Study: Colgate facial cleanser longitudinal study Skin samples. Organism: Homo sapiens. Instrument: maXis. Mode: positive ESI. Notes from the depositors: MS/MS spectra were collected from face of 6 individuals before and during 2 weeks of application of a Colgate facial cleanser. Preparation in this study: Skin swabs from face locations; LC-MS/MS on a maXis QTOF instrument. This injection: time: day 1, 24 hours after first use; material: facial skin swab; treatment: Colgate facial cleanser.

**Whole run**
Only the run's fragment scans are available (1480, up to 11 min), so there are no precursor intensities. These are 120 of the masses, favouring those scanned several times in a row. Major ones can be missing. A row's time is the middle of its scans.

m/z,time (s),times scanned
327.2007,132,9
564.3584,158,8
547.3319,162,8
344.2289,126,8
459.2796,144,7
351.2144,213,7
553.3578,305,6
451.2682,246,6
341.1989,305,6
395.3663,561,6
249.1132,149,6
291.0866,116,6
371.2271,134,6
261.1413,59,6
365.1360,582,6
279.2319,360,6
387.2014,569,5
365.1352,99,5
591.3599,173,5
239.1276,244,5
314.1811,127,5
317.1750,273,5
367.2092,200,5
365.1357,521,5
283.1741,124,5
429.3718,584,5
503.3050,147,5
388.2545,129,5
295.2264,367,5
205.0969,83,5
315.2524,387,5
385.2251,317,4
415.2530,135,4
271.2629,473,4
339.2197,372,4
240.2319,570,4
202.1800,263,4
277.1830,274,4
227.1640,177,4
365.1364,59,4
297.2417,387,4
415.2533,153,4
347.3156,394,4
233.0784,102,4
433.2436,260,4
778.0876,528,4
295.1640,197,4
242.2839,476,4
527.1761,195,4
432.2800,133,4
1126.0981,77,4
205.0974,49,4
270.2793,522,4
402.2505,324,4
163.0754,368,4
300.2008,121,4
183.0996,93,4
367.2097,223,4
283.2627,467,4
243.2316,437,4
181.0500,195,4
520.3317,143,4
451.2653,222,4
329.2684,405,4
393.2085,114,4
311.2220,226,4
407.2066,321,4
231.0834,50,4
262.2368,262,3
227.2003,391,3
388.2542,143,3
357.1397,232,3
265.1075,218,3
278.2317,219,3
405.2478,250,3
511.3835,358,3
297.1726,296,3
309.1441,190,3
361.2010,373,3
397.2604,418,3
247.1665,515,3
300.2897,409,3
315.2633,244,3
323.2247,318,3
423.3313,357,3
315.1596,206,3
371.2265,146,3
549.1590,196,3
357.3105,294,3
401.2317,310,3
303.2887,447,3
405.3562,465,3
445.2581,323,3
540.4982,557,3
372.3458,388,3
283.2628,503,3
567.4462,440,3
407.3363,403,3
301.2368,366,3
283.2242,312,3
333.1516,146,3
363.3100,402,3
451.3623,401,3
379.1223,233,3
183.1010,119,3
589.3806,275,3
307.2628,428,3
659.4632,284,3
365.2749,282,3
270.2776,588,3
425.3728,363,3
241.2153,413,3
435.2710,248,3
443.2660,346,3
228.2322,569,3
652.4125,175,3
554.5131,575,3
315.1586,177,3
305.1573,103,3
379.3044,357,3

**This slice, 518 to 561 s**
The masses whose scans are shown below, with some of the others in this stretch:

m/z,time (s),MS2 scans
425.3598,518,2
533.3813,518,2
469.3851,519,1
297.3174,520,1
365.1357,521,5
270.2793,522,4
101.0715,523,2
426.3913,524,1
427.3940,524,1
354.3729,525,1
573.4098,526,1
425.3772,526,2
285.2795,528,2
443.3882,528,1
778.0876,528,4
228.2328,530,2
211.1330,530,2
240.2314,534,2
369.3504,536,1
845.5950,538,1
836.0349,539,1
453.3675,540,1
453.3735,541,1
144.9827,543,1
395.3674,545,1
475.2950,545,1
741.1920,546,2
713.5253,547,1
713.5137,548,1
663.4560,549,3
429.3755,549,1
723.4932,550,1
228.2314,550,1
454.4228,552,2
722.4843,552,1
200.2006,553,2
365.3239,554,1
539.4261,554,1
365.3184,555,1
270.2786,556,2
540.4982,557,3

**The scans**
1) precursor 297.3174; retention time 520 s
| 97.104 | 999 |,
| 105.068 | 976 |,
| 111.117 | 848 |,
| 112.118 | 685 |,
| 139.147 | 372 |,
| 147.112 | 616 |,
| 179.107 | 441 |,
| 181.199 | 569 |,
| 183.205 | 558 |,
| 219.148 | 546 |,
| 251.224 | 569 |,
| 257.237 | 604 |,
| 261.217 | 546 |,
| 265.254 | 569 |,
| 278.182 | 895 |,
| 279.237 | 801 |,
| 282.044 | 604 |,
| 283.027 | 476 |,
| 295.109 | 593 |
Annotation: Ion formula probably C20H41O+. This scan alone may not settle the call. Some main peaks are unassigned, so the spectrum may be mixed.

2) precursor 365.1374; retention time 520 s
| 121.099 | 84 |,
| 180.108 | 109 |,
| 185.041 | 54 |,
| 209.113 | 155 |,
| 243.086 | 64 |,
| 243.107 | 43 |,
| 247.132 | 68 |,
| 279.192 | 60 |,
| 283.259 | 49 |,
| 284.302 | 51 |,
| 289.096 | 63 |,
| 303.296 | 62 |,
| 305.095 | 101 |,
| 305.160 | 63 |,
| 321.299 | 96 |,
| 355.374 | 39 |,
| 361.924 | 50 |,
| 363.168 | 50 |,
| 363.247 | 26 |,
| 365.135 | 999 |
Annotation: Ion formula probably C20H22NaO5+. This ion alone may not settle the call.

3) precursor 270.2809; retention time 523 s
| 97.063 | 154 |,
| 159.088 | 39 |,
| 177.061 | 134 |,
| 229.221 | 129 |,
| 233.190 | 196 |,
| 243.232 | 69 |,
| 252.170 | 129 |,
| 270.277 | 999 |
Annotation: Ion formula probably C17H36NO+. This scan alone may not settle the call.

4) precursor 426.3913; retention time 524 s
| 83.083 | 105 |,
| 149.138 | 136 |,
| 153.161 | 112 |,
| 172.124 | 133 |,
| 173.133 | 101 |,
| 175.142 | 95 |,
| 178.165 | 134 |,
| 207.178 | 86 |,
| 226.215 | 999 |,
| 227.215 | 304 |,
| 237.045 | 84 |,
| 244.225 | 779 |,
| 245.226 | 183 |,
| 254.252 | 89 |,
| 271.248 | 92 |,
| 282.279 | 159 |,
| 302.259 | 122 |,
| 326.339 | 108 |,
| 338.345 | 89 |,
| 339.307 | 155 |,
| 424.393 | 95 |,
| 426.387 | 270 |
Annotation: Ion formula C26H52NO3+; adduct and structure open. This scan alone may not settle the call.

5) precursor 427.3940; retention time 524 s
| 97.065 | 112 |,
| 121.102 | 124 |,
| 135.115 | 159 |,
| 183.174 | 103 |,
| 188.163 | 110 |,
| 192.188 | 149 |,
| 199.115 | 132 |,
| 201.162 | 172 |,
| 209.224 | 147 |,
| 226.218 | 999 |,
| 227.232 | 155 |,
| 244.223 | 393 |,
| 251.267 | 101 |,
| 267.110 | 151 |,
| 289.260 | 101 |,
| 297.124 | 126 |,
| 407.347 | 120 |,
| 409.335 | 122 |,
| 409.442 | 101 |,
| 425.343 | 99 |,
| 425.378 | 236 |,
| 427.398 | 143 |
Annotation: Ion formula C30H51O+; adduct and structure open. This scan alone may not settle the call. Some main peaks are unassigned, so the spectrum may be mixed.

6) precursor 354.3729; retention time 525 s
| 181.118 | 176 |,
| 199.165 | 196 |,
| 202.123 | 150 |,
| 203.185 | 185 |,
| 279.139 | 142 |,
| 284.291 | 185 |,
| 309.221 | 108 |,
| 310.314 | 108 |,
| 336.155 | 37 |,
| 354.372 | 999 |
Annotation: Ion formula probably C23H48NO+. This scan alone may not settle the call.

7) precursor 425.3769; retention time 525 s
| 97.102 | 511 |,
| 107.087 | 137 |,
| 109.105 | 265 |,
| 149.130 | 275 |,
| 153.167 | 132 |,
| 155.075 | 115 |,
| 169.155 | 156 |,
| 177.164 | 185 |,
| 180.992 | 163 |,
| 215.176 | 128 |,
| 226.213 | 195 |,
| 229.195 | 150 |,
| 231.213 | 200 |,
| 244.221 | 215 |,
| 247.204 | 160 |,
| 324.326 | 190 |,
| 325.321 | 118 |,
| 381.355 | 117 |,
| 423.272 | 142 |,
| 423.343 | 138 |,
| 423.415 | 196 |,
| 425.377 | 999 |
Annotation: Ion formula probably C30H49O+. Some main peaks are unassigned, so the spectrum may be mixed.

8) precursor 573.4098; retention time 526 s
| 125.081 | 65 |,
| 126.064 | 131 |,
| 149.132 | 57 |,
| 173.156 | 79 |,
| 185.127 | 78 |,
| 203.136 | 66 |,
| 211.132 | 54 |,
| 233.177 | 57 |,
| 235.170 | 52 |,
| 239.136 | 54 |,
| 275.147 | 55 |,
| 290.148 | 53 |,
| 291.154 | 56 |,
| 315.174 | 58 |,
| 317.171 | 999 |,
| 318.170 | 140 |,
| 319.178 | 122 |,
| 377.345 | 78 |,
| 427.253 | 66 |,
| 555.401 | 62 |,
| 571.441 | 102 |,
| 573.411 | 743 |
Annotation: Ion formula probably C33H58NaO6+. This scan alone may not settle the call.
Peaks: 573.411 = C33H58NaO6+ precursor | 555.401 = C33H56NaO5+ | 317.171 = C17H26NaO4+ | 291.154 = C15H24NaO4+ | 235.170 = C15H23O2+ | 149.132 = C11H17+

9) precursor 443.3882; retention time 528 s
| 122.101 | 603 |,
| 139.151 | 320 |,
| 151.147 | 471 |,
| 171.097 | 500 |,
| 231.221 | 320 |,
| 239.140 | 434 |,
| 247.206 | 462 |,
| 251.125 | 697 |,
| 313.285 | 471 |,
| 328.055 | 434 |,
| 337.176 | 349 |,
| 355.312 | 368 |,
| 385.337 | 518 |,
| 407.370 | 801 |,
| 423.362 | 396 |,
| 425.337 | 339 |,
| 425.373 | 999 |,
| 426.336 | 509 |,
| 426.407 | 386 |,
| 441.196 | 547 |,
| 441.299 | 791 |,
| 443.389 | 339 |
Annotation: Ion formula C30H51O2+; adduct and structure open. Some main peaks are unassigned, so the spectrum may be mixed.

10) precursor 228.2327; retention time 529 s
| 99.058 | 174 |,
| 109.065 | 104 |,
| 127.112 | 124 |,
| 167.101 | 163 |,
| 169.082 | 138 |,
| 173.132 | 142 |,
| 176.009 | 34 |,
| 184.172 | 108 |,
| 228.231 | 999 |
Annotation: Ion formula probably C14H30NO+. This scan alone may not settle the call.

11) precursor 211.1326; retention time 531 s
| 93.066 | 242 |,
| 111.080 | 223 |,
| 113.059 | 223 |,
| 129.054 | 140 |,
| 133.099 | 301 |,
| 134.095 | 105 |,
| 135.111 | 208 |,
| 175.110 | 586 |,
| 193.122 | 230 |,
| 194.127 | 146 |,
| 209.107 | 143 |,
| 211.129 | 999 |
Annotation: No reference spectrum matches. Formula: undetermined. Mass differences fit H2O to 193.122, 2 H2O to 175.110.

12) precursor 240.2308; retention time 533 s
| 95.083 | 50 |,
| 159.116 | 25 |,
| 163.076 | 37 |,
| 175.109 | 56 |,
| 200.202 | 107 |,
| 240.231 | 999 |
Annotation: Likely formula C15H29NO ([M+H]+, ion C15H30NO+).

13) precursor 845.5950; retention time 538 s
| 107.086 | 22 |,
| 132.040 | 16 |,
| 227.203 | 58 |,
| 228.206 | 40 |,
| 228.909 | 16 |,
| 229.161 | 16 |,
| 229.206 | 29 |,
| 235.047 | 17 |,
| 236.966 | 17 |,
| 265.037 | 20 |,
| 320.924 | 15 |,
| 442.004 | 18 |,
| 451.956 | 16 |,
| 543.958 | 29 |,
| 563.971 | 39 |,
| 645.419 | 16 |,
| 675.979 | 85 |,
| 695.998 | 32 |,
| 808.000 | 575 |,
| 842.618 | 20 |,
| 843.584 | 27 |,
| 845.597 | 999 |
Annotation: Ion formula C44H86NaO13+; adduct and structure open. This ion alone may not settle the call.

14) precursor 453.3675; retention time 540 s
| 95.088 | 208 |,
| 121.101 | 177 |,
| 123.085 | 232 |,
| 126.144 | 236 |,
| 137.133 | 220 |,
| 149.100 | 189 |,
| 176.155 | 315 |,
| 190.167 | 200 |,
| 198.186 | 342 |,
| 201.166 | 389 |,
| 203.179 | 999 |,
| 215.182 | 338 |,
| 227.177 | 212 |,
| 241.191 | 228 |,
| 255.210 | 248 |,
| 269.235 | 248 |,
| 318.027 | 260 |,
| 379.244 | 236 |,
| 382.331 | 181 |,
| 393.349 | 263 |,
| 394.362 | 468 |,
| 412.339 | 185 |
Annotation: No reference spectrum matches. Formula: undetermined. Mass differences fit C2H4O2 to 393.349. Small ions: 137.133 C10H17+, 121.101 C9H13+.

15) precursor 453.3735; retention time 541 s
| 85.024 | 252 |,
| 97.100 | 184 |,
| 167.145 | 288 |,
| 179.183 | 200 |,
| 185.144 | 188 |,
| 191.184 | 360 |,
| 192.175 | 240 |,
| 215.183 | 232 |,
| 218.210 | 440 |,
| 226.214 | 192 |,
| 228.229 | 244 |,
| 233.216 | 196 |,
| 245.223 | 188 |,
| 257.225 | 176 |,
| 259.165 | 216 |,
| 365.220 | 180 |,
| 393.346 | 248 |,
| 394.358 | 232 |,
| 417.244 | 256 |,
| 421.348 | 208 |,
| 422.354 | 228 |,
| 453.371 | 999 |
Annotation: Ion formula C31H49O2+; adduct and structure open. This scan alone may not settle the call. Some main peaks are unassigned, so the spectrum may be mixed.

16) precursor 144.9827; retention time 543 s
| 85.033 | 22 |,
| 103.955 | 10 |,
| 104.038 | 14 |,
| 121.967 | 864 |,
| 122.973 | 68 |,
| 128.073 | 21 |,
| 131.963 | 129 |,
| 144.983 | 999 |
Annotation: Ion formula probably C5H2N2NaS+. This scan alone may not settle the call.

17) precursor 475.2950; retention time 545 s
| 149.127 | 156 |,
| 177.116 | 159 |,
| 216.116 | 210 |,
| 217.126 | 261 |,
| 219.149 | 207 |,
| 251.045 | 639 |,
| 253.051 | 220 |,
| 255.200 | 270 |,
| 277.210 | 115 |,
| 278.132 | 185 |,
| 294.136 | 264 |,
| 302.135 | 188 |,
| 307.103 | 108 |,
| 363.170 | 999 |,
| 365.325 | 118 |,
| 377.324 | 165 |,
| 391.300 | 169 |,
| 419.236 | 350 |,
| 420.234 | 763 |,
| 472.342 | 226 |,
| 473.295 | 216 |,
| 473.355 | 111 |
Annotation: Ion formula probably C28H44O4P+. This scan alone may not settle the call.

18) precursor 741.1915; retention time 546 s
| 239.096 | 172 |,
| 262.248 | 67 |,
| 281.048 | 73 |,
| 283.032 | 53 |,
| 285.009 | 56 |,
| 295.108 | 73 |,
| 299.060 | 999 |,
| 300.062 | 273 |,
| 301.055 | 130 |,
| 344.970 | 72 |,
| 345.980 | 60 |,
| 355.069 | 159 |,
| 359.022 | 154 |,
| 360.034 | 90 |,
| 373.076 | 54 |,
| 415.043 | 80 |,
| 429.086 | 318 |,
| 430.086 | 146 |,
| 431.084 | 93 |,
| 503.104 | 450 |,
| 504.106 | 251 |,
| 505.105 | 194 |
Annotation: Reads as siloxane background ion.

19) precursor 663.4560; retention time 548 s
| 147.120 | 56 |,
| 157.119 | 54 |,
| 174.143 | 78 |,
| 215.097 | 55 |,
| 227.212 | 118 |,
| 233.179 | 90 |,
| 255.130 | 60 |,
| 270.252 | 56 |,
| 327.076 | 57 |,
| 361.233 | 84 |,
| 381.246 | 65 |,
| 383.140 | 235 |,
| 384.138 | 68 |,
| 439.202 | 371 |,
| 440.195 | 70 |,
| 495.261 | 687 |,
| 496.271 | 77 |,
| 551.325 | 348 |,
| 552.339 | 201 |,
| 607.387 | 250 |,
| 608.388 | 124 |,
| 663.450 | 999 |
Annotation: Ion formula C42H64O4P+; adduct and structure open. Class: Organic phosphoric acids and derivatives.
Peaks: 663.450 = C42H64O4P+ precursor | 607.387 = C38H56O4P+ | 551.325 = C34H48O4P+ | 495.261 = C30H40O4P+ | 439.202 = C26H32O4P+ | 383.140 = C22H24O4P+ | 327.076 = C18H16O4P+

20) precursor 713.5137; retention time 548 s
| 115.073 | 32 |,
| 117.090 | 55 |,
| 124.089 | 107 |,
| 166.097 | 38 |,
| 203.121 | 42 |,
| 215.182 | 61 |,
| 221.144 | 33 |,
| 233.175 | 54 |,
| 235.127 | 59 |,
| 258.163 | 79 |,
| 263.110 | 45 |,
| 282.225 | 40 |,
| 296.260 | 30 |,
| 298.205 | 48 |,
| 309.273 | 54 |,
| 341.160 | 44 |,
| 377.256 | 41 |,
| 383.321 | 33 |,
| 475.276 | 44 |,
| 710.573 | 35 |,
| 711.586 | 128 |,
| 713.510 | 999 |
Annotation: Ion formula probably C38H74NaO10+. This ion alone may not settle the call.

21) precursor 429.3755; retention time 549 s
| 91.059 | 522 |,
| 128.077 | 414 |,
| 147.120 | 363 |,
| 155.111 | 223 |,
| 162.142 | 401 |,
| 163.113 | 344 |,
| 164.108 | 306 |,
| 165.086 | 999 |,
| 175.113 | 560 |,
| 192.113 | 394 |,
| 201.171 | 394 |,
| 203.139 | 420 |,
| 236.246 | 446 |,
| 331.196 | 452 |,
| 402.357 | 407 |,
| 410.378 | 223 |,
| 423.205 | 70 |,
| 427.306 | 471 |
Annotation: Ion formula probably C29H49O2+. This scan alone may not settle the call.

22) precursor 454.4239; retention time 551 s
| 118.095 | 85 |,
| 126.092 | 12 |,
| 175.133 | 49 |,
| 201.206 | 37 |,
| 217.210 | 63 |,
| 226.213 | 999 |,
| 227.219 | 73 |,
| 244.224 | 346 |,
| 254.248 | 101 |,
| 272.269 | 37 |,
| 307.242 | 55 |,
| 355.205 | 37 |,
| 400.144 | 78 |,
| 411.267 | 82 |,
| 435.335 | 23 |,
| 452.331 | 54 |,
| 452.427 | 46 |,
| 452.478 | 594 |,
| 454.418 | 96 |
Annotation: Ion formula probably C28H56NO3+. This scan alone may not settle the call. Some main peaks are unassigned, so the spectrum may be mixed.

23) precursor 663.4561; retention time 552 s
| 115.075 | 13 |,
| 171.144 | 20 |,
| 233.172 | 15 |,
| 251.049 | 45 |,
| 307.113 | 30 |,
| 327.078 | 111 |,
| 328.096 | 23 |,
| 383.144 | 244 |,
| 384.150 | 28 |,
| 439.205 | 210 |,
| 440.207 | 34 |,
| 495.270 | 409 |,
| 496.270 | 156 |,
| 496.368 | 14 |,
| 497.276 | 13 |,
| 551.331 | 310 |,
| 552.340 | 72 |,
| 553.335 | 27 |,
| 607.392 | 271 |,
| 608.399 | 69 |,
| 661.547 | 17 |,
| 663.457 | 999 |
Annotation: [M+H]+ of Tris(2,4-di-tert-butylphenyl)phosphate (C42H63O4P); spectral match. O(c1ccc(C(C)(C)C)cc1C(C)(C)C)P(=O)(Oc1ccc(C(C)(C)C)cc1C(C)(C)C)Oc1ccc(C(C)(C)C)cc1C(C)(C)C Stereochemistry is not determined. Compound class: Organic phosphoric acids and derivatives.
Peaks: 663.457 = C42H64O4P+ precursor | 607.392 = C38H56O4P+ | 551.331 = C34H48O4P+ | 439.205 = C26H32O4P+

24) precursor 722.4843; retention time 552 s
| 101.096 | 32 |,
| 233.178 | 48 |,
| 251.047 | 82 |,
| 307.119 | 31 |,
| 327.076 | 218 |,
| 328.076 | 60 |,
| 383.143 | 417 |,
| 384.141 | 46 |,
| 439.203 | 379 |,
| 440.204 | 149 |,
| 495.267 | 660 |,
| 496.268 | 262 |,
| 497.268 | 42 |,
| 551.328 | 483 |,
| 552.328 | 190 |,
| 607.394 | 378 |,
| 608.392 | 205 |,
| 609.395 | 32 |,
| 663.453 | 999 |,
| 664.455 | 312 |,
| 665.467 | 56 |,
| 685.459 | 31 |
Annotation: Ion formula probably C44H69NO5P+.
Peaks: 665.467 = C42H66O4P+ | 663.453 = C42H64O4P+ | 551.328 = C34H48O4P+ | 495.267 = C30H40O4P+ | 439.203 = C26H32O4P+ | 327.076 = C18H16O4P+

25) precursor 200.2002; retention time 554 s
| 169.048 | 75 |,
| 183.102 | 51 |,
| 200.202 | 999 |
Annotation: Ion formula probably C12H26NO+.

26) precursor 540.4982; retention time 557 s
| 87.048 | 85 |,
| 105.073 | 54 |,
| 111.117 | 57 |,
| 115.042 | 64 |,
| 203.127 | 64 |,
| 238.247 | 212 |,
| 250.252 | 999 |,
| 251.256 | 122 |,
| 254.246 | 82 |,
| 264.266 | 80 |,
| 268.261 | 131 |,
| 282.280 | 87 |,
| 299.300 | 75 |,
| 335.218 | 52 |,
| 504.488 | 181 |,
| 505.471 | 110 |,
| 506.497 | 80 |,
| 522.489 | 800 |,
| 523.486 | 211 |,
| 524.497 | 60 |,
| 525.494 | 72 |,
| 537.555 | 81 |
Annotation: Ion formula C33H66NO4+; adduct and structure open.
Peaks: 522.489 = C33H64NO3+ | 282.280 = C18H36NO+ | 268.261 = C17H34NO+ | 264.266 = C18H34N+ | 254.246 = C16H32NO+ | 250.252 = C17H32N+ | 203.127 = C10H19O4+ | 111.117 = C8H15+

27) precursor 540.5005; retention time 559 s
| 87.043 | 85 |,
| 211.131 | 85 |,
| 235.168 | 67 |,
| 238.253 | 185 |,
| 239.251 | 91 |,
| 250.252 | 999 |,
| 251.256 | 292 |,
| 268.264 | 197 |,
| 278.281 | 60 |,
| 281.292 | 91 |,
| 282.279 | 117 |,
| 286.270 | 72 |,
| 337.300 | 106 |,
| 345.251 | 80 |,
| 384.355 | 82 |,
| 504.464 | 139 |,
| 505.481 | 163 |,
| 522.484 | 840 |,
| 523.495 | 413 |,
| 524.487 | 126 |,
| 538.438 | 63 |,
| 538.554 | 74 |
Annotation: Ion formula C33H66NO4+; adduct and structure open.
Peaks: 522.484 = C33H64NO3+ | 282.279 = C18H36NO+ | 268.264 = C17H34NO+ | 250.252 = C17H32N+ | 238.253 = C16H32N+ | 235.168 = C15H23O2+ | 211.131 = C12H19O3+ | 87.043 = C4H7O2+

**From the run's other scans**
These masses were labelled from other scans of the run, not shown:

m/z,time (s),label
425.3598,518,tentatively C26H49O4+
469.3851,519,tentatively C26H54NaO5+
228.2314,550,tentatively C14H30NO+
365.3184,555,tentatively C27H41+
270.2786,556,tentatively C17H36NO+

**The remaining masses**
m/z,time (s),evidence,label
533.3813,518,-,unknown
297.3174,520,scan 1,tentatively C20H41O+ (the spectrum may be mixed)
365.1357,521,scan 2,tentatively C20H22NaO5+
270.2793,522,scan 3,tentatively C17H36NO+
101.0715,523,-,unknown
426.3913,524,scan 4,probably C26H52NO3+
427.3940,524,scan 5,probably C30H51O+ (the spectrum may be mixed)
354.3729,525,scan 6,tentatively C23H48NO+
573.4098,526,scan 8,tentatively C33H58NaO6+
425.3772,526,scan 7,tentatively C30H49O+ (the spectrum may be mixed)
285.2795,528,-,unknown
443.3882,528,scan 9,probably C30H51O2+ (the spectrum may be mixed)
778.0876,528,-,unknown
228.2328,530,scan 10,tentatively C14H30NO+
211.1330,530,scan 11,unknown
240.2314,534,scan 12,probably C15H29NO [M+H]+
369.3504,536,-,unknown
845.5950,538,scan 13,probably C44H86NaO13+
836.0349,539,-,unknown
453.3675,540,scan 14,unknown
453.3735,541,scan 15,probably C31H49O2+ (the spectrum may be mixed)
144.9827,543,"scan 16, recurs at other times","tentatively C5H2N2NaS+ (perhaps background, or a peak's tail)"
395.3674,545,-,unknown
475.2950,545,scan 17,tentatively C28H44O4P+
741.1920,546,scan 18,probably a siloxane background ion
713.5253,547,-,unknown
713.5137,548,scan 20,tentatively C38H74NaO10+
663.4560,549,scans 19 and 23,"putatively Tris(2,4-di-tert-butylphenyl)phosphate, C42H63O4P [M+H]+, usually a lab contaminant"
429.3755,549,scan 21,tentatively C29H49O2+
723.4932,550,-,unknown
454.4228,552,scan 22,tentatively C28H56NO3+ (the spectrum may be mixed)
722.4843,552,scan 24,tentatively C44H69NO5P+
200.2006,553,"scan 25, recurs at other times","tentatively C12H26NO+ (perhaps background, or a peak's tail)"
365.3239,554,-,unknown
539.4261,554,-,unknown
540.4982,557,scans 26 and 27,C33H66NO4+